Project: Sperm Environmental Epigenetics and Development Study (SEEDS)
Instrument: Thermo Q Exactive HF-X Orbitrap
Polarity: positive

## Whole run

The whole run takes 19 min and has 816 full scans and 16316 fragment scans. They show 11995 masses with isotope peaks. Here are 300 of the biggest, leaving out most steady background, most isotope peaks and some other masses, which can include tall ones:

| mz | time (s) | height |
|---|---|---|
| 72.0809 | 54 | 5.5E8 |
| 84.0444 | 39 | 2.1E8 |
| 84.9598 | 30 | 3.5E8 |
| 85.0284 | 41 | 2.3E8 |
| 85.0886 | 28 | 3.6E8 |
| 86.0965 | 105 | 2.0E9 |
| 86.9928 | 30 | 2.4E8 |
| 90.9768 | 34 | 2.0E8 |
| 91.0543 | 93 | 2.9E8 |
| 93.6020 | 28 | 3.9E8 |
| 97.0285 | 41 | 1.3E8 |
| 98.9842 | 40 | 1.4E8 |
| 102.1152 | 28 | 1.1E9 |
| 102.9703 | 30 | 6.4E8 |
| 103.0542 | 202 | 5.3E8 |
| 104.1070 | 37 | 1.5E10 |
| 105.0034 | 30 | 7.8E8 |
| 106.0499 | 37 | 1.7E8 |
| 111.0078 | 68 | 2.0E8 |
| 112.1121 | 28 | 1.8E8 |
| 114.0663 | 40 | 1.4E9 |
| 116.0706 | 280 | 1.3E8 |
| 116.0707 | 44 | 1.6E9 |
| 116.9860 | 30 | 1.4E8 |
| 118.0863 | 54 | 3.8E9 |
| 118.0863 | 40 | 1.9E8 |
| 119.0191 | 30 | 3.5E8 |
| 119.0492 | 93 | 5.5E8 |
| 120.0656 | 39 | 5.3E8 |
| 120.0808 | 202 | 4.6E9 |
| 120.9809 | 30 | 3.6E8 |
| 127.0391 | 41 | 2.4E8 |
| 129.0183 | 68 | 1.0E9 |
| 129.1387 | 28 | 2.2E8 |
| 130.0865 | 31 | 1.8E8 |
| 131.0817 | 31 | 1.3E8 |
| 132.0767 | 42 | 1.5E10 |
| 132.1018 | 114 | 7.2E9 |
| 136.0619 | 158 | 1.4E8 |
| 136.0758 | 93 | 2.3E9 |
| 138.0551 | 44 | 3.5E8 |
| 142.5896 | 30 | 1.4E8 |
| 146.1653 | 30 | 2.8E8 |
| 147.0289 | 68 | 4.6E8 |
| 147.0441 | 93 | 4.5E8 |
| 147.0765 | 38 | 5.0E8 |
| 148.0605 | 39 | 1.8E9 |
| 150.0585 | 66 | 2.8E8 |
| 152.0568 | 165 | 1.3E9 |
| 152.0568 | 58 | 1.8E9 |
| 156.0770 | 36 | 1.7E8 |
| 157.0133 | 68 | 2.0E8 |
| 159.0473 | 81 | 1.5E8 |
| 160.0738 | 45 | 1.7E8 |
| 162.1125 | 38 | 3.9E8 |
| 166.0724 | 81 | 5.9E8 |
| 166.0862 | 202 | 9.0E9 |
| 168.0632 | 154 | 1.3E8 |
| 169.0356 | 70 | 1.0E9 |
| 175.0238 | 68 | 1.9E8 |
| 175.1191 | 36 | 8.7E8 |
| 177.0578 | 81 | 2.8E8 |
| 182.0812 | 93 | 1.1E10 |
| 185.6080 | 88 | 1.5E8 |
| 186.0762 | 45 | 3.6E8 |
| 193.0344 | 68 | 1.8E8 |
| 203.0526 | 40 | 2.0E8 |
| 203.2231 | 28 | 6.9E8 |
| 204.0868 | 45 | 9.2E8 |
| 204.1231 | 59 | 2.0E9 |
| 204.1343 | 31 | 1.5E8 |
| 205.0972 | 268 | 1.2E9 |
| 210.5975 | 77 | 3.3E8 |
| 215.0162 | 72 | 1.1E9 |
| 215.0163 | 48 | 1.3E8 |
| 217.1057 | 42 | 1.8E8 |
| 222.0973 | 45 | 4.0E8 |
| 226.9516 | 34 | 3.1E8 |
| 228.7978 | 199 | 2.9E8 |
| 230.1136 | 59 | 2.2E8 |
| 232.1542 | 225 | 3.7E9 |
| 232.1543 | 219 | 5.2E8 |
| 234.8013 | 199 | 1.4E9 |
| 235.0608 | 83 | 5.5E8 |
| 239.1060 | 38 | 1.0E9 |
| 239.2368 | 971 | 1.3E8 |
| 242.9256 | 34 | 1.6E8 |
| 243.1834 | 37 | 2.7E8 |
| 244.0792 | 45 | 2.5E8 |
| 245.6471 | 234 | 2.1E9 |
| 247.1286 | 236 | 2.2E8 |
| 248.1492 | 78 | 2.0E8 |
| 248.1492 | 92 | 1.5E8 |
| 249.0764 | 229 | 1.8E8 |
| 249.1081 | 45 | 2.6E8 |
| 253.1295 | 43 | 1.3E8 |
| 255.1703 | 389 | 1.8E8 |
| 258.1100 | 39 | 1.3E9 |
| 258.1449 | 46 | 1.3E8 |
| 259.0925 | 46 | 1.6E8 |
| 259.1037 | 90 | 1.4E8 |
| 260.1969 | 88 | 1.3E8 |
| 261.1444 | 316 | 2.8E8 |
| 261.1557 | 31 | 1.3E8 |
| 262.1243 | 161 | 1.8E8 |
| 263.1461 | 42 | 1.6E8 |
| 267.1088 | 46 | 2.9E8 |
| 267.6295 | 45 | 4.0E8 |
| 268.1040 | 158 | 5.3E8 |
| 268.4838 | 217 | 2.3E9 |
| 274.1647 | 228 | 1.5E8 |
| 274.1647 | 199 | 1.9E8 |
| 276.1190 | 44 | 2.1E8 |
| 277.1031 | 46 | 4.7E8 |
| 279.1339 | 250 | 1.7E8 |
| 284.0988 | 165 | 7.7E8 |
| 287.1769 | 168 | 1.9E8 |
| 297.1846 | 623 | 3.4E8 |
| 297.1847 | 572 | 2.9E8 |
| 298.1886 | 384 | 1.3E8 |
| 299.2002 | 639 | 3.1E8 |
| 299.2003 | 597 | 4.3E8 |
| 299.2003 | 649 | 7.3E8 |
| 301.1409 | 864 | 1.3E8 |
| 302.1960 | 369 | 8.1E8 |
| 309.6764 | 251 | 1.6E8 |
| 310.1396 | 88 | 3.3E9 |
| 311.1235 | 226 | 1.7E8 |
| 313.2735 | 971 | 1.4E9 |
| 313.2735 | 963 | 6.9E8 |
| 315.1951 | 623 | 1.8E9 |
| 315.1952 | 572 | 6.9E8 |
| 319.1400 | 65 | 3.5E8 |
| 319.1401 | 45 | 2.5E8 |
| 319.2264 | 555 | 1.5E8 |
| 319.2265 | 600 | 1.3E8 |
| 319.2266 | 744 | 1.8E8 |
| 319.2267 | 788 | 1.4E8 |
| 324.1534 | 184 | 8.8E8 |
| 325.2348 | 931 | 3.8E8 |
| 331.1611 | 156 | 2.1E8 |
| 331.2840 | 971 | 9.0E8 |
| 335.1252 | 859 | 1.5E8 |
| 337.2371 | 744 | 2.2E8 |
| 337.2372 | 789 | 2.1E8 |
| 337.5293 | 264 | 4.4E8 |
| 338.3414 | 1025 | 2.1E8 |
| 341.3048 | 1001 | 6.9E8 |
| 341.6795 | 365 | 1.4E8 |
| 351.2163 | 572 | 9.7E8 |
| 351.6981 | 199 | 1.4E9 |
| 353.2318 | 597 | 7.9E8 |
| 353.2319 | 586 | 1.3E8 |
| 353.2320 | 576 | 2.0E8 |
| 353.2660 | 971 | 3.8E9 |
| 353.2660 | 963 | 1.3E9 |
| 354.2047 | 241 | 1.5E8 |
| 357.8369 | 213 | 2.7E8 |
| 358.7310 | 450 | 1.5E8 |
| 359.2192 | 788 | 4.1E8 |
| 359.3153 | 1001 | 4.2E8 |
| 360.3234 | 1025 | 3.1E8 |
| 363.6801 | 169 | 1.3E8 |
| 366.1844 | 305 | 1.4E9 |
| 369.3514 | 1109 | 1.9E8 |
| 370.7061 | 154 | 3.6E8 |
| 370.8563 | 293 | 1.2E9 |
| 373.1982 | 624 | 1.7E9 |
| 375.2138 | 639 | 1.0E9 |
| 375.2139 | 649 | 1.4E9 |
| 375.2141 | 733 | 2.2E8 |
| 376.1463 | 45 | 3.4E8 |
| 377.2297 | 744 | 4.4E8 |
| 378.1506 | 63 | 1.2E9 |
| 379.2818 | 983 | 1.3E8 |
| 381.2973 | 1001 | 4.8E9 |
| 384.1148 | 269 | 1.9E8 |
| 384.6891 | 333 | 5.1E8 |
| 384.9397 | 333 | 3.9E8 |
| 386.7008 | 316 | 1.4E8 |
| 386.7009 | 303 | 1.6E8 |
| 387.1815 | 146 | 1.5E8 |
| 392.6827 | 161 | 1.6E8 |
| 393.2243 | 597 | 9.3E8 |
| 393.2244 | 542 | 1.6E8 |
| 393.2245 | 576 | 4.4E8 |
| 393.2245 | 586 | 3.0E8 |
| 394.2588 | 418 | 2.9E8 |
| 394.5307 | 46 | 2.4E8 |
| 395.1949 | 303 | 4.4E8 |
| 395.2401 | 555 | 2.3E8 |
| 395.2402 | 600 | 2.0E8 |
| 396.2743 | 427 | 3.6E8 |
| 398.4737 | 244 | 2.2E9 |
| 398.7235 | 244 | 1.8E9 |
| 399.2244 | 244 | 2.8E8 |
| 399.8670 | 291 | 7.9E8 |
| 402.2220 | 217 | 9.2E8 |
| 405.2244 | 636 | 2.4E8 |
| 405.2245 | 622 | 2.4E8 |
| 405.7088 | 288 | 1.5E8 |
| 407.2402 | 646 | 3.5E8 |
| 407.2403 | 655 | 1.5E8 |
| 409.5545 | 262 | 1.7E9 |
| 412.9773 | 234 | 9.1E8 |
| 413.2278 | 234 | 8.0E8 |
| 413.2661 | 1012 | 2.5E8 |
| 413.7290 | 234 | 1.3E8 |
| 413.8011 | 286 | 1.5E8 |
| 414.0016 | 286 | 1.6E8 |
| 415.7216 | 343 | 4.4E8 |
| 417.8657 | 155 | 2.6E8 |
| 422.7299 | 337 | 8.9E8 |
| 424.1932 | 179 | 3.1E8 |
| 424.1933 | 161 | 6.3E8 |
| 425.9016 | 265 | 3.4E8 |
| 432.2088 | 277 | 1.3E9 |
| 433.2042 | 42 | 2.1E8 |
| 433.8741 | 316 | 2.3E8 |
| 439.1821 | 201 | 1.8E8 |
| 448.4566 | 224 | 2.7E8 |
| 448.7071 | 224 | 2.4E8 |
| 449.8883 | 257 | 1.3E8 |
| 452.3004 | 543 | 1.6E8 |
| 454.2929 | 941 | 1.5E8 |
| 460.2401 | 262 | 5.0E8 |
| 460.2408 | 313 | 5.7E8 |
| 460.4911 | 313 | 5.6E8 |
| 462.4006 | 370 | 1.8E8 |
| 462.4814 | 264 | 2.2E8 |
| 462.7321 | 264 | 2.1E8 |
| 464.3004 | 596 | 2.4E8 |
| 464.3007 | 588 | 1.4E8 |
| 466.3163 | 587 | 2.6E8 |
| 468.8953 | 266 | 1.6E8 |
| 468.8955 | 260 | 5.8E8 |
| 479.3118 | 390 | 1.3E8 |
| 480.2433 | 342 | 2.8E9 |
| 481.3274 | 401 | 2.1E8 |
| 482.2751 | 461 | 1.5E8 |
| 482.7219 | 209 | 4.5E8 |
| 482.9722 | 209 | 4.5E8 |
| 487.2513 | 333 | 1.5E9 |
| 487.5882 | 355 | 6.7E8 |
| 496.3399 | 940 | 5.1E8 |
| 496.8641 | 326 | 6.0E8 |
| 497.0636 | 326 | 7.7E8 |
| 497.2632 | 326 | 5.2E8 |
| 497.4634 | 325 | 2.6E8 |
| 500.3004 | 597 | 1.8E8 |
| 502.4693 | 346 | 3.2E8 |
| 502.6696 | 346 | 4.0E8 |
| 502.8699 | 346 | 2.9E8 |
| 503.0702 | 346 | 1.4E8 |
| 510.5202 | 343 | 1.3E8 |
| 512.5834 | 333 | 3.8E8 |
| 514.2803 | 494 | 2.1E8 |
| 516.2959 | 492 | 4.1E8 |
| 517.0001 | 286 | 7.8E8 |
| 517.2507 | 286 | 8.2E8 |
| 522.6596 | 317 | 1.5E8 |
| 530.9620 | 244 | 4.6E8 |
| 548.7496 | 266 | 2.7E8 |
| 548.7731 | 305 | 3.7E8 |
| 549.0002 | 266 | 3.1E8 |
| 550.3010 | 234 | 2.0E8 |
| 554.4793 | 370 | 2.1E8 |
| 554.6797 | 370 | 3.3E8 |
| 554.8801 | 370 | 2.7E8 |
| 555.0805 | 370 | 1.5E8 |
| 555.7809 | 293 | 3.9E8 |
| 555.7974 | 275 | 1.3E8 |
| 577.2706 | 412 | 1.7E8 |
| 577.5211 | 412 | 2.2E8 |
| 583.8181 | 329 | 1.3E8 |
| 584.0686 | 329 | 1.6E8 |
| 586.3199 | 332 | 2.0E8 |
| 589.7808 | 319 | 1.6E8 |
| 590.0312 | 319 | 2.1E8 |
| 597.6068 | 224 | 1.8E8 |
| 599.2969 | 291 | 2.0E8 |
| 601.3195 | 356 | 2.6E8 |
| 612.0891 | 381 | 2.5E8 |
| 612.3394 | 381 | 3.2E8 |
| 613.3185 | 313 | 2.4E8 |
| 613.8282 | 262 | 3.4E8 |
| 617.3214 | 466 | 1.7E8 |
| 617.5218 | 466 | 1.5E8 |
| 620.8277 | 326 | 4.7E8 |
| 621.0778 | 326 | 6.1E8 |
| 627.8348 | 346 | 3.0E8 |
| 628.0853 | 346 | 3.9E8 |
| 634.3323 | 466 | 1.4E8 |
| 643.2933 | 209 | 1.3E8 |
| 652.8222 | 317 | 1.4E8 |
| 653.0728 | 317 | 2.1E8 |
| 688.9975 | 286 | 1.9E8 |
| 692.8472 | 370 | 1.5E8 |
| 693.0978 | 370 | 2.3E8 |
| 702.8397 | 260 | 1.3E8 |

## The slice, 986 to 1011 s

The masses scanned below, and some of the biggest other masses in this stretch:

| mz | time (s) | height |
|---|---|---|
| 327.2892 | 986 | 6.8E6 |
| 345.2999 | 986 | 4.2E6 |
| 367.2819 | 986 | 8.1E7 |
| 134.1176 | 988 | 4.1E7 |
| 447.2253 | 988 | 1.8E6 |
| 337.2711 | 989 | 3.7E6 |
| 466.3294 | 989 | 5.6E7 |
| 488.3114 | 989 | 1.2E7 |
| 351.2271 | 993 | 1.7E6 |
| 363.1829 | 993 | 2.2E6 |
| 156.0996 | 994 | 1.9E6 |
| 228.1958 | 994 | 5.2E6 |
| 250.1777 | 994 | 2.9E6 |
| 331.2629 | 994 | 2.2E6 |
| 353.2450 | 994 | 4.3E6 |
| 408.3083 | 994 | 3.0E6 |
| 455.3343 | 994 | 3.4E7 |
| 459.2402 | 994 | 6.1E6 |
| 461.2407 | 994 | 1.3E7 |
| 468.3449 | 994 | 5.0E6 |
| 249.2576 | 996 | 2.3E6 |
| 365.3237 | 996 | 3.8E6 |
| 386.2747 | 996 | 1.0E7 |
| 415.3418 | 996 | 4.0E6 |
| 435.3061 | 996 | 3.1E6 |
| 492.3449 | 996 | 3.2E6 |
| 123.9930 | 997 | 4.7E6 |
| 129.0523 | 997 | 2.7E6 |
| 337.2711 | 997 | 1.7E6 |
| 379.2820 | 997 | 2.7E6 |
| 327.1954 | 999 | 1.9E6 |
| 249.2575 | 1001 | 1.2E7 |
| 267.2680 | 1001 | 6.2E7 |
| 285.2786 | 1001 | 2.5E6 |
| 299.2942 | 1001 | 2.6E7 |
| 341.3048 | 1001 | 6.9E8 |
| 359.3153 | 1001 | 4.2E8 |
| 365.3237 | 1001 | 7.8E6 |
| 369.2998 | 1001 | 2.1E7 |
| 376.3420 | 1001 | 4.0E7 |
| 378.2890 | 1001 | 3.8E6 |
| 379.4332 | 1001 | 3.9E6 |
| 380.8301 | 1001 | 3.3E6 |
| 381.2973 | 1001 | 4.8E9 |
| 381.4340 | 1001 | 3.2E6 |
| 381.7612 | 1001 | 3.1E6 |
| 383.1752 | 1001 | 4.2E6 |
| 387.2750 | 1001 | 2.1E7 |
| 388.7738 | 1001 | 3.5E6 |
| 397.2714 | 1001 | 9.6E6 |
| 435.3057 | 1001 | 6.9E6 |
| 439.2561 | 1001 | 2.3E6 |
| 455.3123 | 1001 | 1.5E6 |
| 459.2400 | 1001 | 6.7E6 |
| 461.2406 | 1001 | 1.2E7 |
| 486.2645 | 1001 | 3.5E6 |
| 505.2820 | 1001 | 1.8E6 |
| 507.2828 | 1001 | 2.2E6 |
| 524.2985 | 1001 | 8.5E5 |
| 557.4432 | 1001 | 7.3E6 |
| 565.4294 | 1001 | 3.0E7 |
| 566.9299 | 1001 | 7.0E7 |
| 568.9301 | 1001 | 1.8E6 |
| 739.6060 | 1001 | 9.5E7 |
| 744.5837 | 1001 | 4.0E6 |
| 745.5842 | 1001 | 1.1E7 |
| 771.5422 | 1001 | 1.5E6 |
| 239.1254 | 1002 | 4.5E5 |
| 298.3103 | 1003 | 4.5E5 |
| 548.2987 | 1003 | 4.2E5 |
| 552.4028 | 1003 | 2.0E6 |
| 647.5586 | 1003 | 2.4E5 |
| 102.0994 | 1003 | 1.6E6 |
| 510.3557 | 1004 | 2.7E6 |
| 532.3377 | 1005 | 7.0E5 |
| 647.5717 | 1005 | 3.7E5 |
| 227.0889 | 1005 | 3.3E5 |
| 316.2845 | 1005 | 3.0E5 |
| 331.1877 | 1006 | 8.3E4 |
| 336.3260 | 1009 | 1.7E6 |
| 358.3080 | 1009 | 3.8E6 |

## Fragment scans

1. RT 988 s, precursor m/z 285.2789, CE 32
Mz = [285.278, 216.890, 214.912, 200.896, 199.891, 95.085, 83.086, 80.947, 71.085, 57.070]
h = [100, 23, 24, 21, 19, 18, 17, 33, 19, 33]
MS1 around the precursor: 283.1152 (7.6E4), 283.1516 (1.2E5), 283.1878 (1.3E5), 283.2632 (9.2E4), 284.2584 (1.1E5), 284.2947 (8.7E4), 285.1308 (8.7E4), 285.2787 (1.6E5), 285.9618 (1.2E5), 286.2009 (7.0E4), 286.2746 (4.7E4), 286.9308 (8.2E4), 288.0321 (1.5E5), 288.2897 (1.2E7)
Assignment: Composition C18H37O2+; not identified further. The spectrum may be mixed.

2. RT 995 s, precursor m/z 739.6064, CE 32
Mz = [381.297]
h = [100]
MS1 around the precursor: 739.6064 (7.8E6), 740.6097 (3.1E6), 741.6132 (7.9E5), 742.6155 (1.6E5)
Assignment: Likely the lipid MG 18:0 (C21H42O4, [2M+Na]+). Another ion of the same compound would help confirm this.
Fragment ions: 381.297: C21H42NaO4+

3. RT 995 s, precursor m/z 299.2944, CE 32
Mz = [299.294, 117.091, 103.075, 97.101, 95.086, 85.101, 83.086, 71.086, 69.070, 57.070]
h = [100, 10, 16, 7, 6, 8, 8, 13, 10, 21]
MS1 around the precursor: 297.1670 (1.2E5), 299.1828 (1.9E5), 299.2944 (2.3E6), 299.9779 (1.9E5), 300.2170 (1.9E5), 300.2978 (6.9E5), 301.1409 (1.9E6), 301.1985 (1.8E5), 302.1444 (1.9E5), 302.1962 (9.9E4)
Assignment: Composition C19H39O2+; not identified further. Likely class: Fatty Acyls.
Fragment ions: 299.294: C19H39O2+ precursor | 117.091: C6H13O2+ loss of C13H26 | 103.075: C5H11O2+ loss of C14H28 | 97.101: C7H13+ | 95.086: C7H11+ | 85.101: C6H13+ | 83.086: C6H11+ | 71.086: C5H11+ | 69.070: C5H9+ | 57.070: C4H9+

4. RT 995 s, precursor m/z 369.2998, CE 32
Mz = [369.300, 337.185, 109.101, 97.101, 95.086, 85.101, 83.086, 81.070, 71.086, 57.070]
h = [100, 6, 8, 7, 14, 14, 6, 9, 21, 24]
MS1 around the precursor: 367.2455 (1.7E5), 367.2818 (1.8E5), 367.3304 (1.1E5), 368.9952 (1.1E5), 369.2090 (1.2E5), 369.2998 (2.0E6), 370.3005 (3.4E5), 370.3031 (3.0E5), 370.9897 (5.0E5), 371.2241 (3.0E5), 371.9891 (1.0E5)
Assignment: Ion C22H41O4+, likely [M+H]+ of C22H40O4; structure open.
Candidates for C22H40O4 [M+H]+, with the chance of each: [(3S)-2-oxooxolan-3-yl] octadecanoate, CCCCCCCCCCCCCCCCCC(=O)OC1CCOC1=O, p=27% | not listed, p=73%
Fragment ions: 369.300: C22H41O4+ precursor | 109.101: C8H13+ | 97.101: C7H13+ | 95.086: C7H11+ | 85.101: C6H13+ | 83.086: C6H11+ | 81.070: C6H9+ | 71.086: C5H11+ | 57.070: C4H9+

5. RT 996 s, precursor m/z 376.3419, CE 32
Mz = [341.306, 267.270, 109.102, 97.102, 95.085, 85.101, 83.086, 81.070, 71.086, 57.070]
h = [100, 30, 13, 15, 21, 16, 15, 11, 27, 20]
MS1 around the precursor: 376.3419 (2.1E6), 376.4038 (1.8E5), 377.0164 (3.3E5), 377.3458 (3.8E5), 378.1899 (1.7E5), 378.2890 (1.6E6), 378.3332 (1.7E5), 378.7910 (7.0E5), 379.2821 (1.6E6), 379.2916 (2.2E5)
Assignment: Appears at about the same time as scan 2, and the two masses fit one molecule, C21H42O4, as [2M+Na]+ there and [M+NH4]+ here. [M+NH4]+ of C21H42O4. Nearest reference: MG 18:0; the fit is partial. Compound class: monoacylglycerol.
Fragment ions: 341.306: C21H41O3+ loss of H2O + NH3 | 109.102: C8H13+ | 97.102: C7H13+ | 95.085: C7H11+ | 85.101: C6H13+ | 83.086: C6H11+ | 81.070: C6H9+ | 71.086: C5H11+

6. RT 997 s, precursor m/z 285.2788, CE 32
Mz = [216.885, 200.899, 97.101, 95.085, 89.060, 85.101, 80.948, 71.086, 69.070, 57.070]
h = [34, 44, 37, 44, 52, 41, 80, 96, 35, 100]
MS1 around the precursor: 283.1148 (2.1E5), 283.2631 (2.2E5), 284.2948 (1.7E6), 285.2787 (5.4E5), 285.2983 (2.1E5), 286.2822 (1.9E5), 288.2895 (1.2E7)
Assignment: Ion C18H37O2+, likely [M+H]+ of C18H36O2; structure open. Likely class: Fatty Acyls.
Fragment ions: 97.101: C7H13+ loss of C11H24O2 | 95.085: C7H11+ | 85.101: C6H13+ | 71.086: C5H11+ | 69.070: C5H9+ | 57.070: C4H9+

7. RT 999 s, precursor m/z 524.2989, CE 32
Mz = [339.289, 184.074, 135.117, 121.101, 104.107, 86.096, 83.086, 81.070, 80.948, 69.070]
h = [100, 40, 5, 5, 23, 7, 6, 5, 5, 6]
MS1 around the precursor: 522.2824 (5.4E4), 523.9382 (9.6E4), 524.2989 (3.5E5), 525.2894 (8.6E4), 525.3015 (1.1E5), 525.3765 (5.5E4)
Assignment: Tentatively the lipid LPS 18:1 (C24H46NO9P, [M+H]+).
Fragment ions: 339.289: C21H39O3+ loss of C3H8NO6P | 184.074: C5H15NO4P+ | 135.117: C10H15+ | 121.101: C9H13+ | 104.107: C5H14NO+ | 86.096: C5H12N+ | 83.086: C6H11+ | 81.070: C6H9+ | 69.070: C5H9+

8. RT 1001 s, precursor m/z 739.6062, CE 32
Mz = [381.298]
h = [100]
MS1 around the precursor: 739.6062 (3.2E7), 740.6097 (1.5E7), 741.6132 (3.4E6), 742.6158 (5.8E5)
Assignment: Likely the lipid MG 18:0 (C21H42O4, [2M+Na]+). Another ion of the same compound would help confirm this.
Fragment ions: 381.298: C21H42NaO4+

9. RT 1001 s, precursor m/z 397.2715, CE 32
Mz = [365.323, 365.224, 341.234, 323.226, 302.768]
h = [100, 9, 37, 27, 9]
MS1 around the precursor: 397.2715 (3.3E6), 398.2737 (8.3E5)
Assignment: Appears at about the same time as scan 2, and the two masses fit one molecule, C21H42O4, as [2M+Na]+ there and [M+K]+ here. The ion is then C21H42KO4+.

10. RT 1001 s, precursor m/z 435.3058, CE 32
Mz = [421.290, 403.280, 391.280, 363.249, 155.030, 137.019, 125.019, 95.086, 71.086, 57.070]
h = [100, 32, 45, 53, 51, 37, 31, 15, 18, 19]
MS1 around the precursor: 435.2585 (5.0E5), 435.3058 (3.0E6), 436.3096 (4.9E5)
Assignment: Losses from the precursor: CH4O to 403.280. By mass alone: 95.086 C7H11+, 71.086 C5H11+, 57.070 C4H9+. No formula scored well. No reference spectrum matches.

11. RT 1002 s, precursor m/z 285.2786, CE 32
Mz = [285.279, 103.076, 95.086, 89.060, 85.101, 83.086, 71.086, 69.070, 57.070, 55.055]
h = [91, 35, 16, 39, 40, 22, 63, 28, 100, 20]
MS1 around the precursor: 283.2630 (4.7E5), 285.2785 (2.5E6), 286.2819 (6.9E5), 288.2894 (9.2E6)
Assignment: Tentatively stearic acid, CCCCCCCCCCCCCCCCCC(=O)O or a related isomer (C18H36O2, [M+H]+). Likely class: Fatty Acyls.
Fragment ions: 285.279: C18H37O2+ precursor | 103.076: C5H11O2+ loss of C13H26 | 95.086: C7H11+ | 85.101: C6H13+ | 83.086: C6H11+ | 71.086: C5H11+ | 69.070: C5H9+ | 57.070: C4H9+ | 55.055: C4H7+

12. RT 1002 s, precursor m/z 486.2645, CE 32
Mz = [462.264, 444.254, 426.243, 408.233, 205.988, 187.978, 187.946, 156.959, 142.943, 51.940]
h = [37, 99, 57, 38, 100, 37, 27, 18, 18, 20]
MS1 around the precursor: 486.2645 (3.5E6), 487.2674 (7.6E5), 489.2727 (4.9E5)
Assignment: Losses from the precursor: C2H2O to 444.254, C2H4O2 to 426.243. No formula scored well. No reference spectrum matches.

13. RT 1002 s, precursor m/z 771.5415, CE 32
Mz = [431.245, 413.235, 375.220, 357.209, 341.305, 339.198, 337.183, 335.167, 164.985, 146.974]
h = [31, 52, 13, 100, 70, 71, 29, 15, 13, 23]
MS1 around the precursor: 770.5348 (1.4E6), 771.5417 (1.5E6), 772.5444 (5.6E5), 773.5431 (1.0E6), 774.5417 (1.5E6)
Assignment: No formula scored well. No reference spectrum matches.

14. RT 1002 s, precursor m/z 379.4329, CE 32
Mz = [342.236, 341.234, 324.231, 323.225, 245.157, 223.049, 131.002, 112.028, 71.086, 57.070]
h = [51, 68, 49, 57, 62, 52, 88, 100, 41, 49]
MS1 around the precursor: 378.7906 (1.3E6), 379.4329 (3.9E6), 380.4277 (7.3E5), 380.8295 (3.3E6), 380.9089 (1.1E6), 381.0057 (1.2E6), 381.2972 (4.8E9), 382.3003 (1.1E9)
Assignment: By mass alone: 71.086 C5H11+, 57.070 C4H9+. No formula scored well. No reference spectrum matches.

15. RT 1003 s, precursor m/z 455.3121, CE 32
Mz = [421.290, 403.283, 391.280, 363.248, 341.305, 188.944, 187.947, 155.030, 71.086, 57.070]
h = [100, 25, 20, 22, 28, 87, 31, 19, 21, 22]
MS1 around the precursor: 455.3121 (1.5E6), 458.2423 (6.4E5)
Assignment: By mass alone: 71.086 C5H11+, 57.070 C4H9+. No formula scored well. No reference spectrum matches.

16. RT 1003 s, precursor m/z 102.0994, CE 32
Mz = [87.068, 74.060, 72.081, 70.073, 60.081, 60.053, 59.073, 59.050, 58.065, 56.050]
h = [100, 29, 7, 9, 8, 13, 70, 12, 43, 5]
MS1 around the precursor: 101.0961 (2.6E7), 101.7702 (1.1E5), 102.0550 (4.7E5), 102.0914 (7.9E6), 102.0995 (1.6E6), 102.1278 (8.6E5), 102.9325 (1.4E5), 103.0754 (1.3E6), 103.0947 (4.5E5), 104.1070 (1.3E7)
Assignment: No formula scored well. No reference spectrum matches. The spectrum may be mixed.

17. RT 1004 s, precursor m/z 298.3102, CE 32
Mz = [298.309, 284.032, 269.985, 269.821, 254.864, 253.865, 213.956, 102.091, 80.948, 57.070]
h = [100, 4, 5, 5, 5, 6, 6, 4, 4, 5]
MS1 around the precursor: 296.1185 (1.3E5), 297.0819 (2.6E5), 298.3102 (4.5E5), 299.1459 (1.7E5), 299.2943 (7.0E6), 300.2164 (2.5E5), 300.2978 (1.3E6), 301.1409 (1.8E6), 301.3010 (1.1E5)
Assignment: Best ion formula, uncertain: C19H40NO+.

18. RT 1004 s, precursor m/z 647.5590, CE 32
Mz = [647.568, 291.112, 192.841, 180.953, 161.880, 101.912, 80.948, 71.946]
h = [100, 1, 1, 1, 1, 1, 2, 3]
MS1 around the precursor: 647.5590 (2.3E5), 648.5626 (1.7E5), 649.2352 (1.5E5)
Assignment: Reads as inorganic or metal-containing ion.

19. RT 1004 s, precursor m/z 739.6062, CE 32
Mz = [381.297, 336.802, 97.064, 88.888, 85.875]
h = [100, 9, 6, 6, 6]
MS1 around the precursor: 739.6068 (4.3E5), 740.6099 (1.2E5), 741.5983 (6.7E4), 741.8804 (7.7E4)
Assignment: Tentatively the lipid MG 18:0 (C21H42O4, [2M+Na]+). Another ion of the same compound would help confirm this.
Fragment ions: 381.297: C21H42NaO4+ | 97.064: C6H9O+

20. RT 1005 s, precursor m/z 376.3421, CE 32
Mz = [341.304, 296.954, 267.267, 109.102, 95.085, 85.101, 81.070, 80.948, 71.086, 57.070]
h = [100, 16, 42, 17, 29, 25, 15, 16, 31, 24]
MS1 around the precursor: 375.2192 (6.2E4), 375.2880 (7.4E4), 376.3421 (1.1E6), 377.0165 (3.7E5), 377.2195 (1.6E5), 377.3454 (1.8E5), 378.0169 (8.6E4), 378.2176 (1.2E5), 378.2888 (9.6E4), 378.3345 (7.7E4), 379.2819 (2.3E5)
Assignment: Elutes with scan 2, and together they fit one molecule, C21H42O4, as [2M+Na]+ there and [M+NH4]+ here. The ion is then C21H46NO4+.

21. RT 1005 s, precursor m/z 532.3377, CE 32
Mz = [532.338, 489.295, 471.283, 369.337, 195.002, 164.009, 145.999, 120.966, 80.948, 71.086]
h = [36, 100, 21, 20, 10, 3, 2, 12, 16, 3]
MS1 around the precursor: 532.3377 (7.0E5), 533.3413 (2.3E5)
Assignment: Tentatively the lipid LPE 20:0 (C25H52NO7P, [M+Na]+).
Fragment ions: 532.338: C25H52NNaO7P+ precursor | 489.295: C23H47NaO7P+ loss of C2H5N | 369.337: C23H45O3+ loss of C2H7NNaO4P

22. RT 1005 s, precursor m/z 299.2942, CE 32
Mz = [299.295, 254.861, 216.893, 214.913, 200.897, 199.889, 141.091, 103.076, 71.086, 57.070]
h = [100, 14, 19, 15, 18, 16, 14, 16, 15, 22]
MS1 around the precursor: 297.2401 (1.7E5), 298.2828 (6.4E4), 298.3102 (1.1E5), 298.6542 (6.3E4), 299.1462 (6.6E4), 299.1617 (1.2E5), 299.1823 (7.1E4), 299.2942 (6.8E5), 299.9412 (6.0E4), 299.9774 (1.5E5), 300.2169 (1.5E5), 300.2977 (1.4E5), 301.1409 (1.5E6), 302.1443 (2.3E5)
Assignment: Ion C19H39O2+, likely [M+H]+ of C19H38O2; structure open.

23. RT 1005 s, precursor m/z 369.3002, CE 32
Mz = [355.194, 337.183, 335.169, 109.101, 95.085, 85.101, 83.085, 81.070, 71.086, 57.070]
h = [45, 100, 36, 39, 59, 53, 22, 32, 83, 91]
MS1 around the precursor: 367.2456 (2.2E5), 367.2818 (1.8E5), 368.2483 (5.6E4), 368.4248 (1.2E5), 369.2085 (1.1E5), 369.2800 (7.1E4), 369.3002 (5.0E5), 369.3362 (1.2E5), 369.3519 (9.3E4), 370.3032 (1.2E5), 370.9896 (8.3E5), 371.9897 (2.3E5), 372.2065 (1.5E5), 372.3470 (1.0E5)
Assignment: Composition C22H41O4+; not identified further.
Fragment ions: 109.101: C8H13+ | 95.085: C7H11+ | 85.101: C6H13+ | 83.085: C6H11+ | 81.070: C6H9+ | 71.086: C5H11+ | 57.070: C4H9+

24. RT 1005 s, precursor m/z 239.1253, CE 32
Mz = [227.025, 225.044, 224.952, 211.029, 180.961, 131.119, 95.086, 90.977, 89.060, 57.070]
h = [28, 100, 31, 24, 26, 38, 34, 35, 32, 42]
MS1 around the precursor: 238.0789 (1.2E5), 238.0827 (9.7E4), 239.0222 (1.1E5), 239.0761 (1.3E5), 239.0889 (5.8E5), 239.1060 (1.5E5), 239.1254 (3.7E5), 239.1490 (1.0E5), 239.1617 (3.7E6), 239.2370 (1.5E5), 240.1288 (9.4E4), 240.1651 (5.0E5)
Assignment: Reads as metal adduct ion. A better scan would help confirm this. The spectrum may be mixed.

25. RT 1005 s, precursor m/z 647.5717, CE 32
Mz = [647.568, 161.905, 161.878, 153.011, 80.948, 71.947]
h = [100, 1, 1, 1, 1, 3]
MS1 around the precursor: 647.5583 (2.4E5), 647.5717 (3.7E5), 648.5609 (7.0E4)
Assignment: Reads as inorganic or metal-containing ion.

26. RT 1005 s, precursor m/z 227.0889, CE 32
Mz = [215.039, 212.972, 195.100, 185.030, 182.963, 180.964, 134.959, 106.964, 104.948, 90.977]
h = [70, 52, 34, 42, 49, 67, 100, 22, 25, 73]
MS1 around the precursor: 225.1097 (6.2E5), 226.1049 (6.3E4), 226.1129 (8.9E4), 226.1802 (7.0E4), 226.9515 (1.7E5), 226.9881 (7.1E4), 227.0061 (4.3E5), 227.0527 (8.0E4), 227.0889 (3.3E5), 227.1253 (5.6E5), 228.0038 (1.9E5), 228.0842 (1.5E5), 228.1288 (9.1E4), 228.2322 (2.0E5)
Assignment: Reads as inorganic or metal-containing ion. The spectrum may be mixed.

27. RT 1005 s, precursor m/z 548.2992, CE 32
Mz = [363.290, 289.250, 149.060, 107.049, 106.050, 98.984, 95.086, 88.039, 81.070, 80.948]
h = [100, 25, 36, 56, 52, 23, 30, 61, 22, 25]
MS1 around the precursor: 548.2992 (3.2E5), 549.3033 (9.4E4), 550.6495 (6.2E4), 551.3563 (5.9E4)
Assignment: Tentatively the lipid LPS 20:3 (C26H46NO9P, [M+H]+).
Fragment ions: 363.290: C23H39O3+ loss of C3H8NO6P | 149.060: C9H9O2+ | 107.049: C7H7O+ | 106.050: C3H8NO3+ | 98.984: H4O4P+ | 95.086: C7H11+ | 88.039: C3H6NO2+ | 81.070: C6H9+

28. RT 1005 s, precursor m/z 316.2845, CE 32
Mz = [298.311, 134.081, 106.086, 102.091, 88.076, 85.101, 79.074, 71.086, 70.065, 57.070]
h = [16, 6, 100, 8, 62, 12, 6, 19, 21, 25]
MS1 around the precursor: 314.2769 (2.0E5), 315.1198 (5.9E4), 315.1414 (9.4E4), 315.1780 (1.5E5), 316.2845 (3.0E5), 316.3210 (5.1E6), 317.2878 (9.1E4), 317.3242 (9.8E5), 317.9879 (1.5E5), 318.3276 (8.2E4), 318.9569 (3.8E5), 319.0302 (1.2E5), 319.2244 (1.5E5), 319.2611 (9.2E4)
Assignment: Ion C18H38NO3+, likely [M+H]+ of C18H37NO3; structure open. The spectrum may be mixed.
Candidates for C18H37NO3 [M+H]+, with the chance of each: N,N-bis(2-hydroxyethyl)tetradecanamide, CCCCCCCCCCCCCC(=O)N(CCO)CCO, p=25% | not listed, p=75%
Fragment ions: 134.081: C5H12NO3+ loss of C13H26 | 106.086: C4H12NO2+ | 102.091: C5H12NO+ | 88.076: C4H10NO+ | 85.101: C6H13+ | 71.086: C5H11+ | 70.065: C4H8N+ | 57.070: C4H9+

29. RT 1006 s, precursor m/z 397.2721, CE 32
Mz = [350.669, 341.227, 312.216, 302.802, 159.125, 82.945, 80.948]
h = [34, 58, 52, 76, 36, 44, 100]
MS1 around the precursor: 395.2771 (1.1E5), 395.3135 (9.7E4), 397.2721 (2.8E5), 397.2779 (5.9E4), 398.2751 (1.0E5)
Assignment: Appears at about the same time as scan 2, and the two masses fit one molecule, C21H42O4, as [2M+Na]+ there and [M+K]+ here. So this ion is probably C21H42KO4+.

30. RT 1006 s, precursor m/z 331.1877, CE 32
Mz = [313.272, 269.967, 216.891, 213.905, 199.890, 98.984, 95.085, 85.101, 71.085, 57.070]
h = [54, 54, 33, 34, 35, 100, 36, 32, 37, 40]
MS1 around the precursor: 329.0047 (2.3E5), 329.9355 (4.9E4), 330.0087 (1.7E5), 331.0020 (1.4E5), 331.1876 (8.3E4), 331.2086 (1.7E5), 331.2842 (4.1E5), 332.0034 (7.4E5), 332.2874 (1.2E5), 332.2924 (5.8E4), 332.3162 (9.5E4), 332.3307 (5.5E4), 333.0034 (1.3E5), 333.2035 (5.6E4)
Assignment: Best ion formula, uncertain: C18H28NaO4+. The spectrum may be mixed.

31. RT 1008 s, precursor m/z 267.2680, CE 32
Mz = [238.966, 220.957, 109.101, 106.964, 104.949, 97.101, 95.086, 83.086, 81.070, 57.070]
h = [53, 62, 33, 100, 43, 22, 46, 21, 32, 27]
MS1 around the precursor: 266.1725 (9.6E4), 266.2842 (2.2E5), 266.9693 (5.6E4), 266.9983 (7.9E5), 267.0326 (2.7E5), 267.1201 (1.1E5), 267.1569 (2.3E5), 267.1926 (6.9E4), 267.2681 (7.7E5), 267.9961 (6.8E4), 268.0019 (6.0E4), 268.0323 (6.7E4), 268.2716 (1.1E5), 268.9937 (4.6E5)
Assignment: Elutes with scan 11, and the two masses fit one molecule, C18H36O2, as [M+H]+ there and [M+H-H2O]+ here. So this ion is probably C18H35O+.

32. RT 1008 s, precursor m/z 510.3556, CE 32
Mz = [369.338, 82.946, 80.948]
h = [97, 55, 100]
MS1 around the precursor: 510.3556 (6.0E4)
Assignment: Composition C25H53NO7P+; not identified further.

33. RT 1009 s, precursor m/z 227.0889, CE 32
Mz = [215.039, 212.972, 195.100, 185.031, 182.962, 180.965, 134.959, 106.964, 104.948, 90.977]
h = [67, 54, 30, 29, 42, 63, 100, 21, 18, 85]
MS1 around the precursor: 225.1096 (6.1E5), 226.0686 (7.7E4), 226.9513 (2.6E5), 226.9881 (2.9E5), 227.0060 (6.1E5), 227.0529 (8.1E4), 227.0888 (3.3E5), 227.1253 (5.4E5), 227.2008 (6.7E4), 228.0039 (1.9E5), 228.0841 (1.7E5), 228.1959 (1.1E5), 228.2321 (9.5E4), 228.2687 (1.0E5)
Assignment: Reads as inorganic or metal-containing ion. The spectrum may be mixed.

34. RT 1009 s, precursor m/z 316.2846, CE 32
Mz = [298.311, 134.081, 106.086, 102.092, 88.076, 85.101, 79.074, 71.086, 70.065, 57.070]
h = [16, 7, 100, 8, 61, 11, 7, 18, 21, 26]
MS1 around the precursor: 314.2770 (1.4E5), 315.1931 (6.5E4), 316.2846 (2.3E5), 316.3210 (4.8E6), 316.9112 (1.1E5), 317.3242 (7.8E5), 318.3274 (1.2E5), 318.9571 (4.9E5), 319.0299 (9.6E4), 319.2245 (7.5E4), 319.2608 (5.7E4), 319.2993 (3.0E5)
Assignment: Ion C18H38NO3+, likely [M+H]+ of C18H37NO3; structure open. The spectrum may be mixed.
Candidates for C18H37NO3 [M+H]+, with the chance of each: N,N-bis(2-hydroxyethyl)tetradecanamide, CCCCCCCCCCCCCC(=O)N(CCO)CCO, p=25% | not listed, p=75%
Fragment ions: 134.081: C5H12NO3+ loss of C13H26 | 106.086: C4H12NO2+ | 102.092: C5H12NO+ | 88.076: C4H10NO+ | 85.101: C6H13+ | 71.086: C5H11+ | 70.065: C4H8N+ | 57.070: C4H9+

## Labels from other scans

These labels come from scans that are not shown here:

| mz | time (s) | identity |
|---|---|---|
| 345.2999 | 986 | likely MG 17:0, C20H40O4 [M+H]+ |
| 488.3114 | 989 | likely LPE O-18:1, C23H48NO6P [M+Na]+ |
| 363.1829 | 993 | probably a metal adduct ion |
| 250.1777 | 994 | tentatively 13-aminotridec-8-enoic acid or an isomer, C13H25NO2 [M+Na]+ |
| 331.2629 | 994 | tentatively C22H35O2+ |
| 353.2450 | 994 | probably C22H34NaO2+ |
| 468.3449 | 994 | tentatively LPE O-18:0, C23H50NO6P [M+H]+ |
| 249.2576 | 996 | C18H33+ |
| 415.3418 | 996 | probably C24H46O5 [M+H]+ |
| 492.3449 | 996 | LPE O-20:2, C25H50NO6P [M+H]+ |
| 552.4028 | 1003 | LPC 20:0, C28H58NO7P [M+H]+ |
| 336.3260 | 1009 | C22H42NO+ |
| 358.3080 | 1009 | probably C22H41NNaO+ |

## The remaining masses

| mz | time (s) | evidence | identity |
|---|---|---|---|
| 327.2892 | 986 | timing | probably [M+H-H2O]+ of the molecule that gives 345.2999 (likely MG 17:0) |
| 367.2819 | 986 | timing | probably [M+Na]+ of the molecule that gives 345.2999 (likely MG 17:0) |
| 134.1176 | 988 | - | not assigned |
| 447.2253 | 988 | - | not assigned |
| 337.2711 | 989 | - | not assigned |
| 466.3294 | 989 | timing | probably [M+H]+ of the molecule that gives 488.3114 (likely LPE O-18:1) |
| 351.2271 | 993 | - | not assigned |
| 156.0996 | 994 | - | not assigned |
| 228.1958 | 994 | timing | probably [M+H]+ of the molecule that gives 250.1777 (tentatively 13-aminotridec-8-enoic acid or an isomer) |
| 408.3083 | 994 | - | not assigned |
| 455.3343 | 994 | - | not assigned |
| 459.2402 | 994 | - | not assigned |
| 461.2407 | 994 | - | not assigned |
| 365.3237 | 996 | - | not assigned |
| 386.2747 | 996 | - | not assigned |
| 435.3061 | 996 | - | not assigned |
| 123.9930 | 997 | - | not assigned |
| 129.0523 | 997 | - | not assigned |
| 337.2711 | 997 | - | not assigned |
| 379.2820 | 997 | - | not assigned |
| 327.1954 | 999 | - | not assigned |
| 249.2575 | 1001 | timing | probably [M+H-2H2O]+ of the molecule that gives 285.2786 (tentatively stearic acid or an isomer) |
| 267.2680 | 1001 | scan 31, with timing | probably [M+H-H2O]+ of the molecule that gives 285.2786 (tentatively stearic acid or an isomer) |
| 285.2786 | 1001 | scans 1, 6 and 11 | tentatively stearic acid or an isomer, C18H36O2 [M+H]+ |
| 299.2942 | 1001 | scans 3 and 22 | probably C19H38O2 [M+H]+ |
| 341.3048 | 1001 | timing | probably [M+H-H2O]+ of the molecule that gives 739.6060 (likely MG 18:0) |
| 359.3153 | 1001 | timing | probably [M+H]+ of the molecule that gives 739.6060 (likely MG 18:0) |
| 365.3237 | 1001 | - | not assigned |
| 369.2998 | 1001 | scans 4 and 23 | probably C22H40O4 [M+H]+ |
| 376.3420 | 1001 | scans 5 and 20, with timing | probably [M+NH4]+ of the molecule that gives 739.6060 (likely MG 18:0) |
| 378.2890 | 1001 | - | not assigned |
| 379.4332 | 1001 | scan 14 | not assigned |
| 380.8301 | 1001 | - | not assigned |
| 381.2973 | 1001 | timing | probably [M+Na]+ of the molecule that gives 739.6060 (likely MG 18:0) |
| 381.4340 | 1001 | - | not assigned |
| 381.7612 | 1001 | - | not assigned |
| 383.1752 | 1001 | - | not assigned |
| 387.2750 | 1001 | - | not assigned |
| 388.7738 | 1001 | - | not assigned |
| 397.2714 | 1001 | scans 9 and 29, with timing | probably [M+K]+ of the molecule that gives 739.6060 (likely MG 18:0) |
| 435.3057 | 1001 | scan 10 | not assigned |
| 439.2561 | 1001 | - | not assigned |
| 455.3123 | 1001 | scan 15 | not assigned |
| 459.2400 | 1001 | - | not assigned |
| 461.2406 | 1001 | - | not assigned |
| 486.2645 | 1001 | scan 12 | not assigned |
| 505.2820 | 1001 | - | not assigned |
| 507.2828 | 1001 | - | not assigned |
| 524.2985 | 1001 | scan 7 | tentatively LPS 18:1, C24H46NO9P [M+H]+ |
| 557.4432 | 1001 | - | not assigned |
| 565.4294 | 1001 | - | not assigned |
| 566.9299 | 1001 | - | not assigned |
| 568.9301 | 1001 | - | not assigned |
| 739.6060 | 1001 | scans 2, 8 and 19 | likely MG 18:0, C21H42O4 [2M+Na]+ |
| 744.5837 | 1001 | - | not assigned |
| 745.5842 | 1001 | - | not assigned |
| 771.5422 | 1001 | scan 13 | not assigned |
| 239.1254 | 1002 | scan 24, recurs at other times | probably a metal adduct ion (perhaps background, or a peak's tail) |
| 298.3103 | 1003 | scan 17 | tentatively C19H40NO+ |
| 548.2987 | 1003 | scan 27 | tentatively LPS 20:3, C26H46NO9P [M+H]+ |
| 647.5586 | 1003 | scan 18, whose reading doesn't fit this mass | not assigned |
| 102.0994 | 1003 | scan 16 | not assigned |
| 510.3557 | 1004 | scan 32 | probably C25H53NO7P+ |
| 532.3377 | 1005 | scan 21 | tentatively LPE 20:0, C25H52NO7P [M+Na]+ |
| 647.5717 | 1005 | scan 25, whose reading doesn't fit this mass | not assigned |
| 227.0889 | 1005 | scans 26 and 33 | probably an inorganic or metal-containing ion |
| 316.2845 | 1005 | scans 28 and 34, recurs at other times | probably C18H37NO3 [M+H]+ (the spectrum may be mixed) (perhaps background, or a peak's tail) |
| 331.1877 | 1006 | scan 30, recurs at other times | tentatively C18H28NaO4+ (the spectrum may be mixed) (perhaps background, or a peak's tail) |

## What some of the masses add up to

- At 986 s, 3 masses probably come from one molecule, likely MG 17:0 (C20H40O4): 345.2999 [M+H]+, 367.2819 [M+Na]+ and 327.2892 [M+H-H2O]+.
- At 989 s, 2 masses probably come from one molecule, likely LPE O-18:1 (C23H48NO6P): 488.3114 [M+Na]+ and 466.3294 [M+H]+.
- At 994 s, 2 masses probably come from one molecule, tentatively 13-aminotridec-8-enoic acid or an isomer (C13H25NO2): 250.1777 [M+Na]+ and 228.1958 [M+H]+.
- At 1001 s, 6 masses probably come from one molecule, likely MG 18:0 (C21H42O4): 739.6060 [2M+Na]+, 359.3153 [M+H]+, 381.2973 [M+Na]+, 376.3420 [M+NH4]+, 397.2714 [M+K]+ and 341.3048 [M+H-H2O]+.
- At 1001 s, 3 masses probably come from one molecule, tentatively stearic acid or an isomer (C18H36O2): 285.2786 [M+H]+, 267.2680 [M+H-H2O]+ and 249.2575 [M+H-2H2O]+.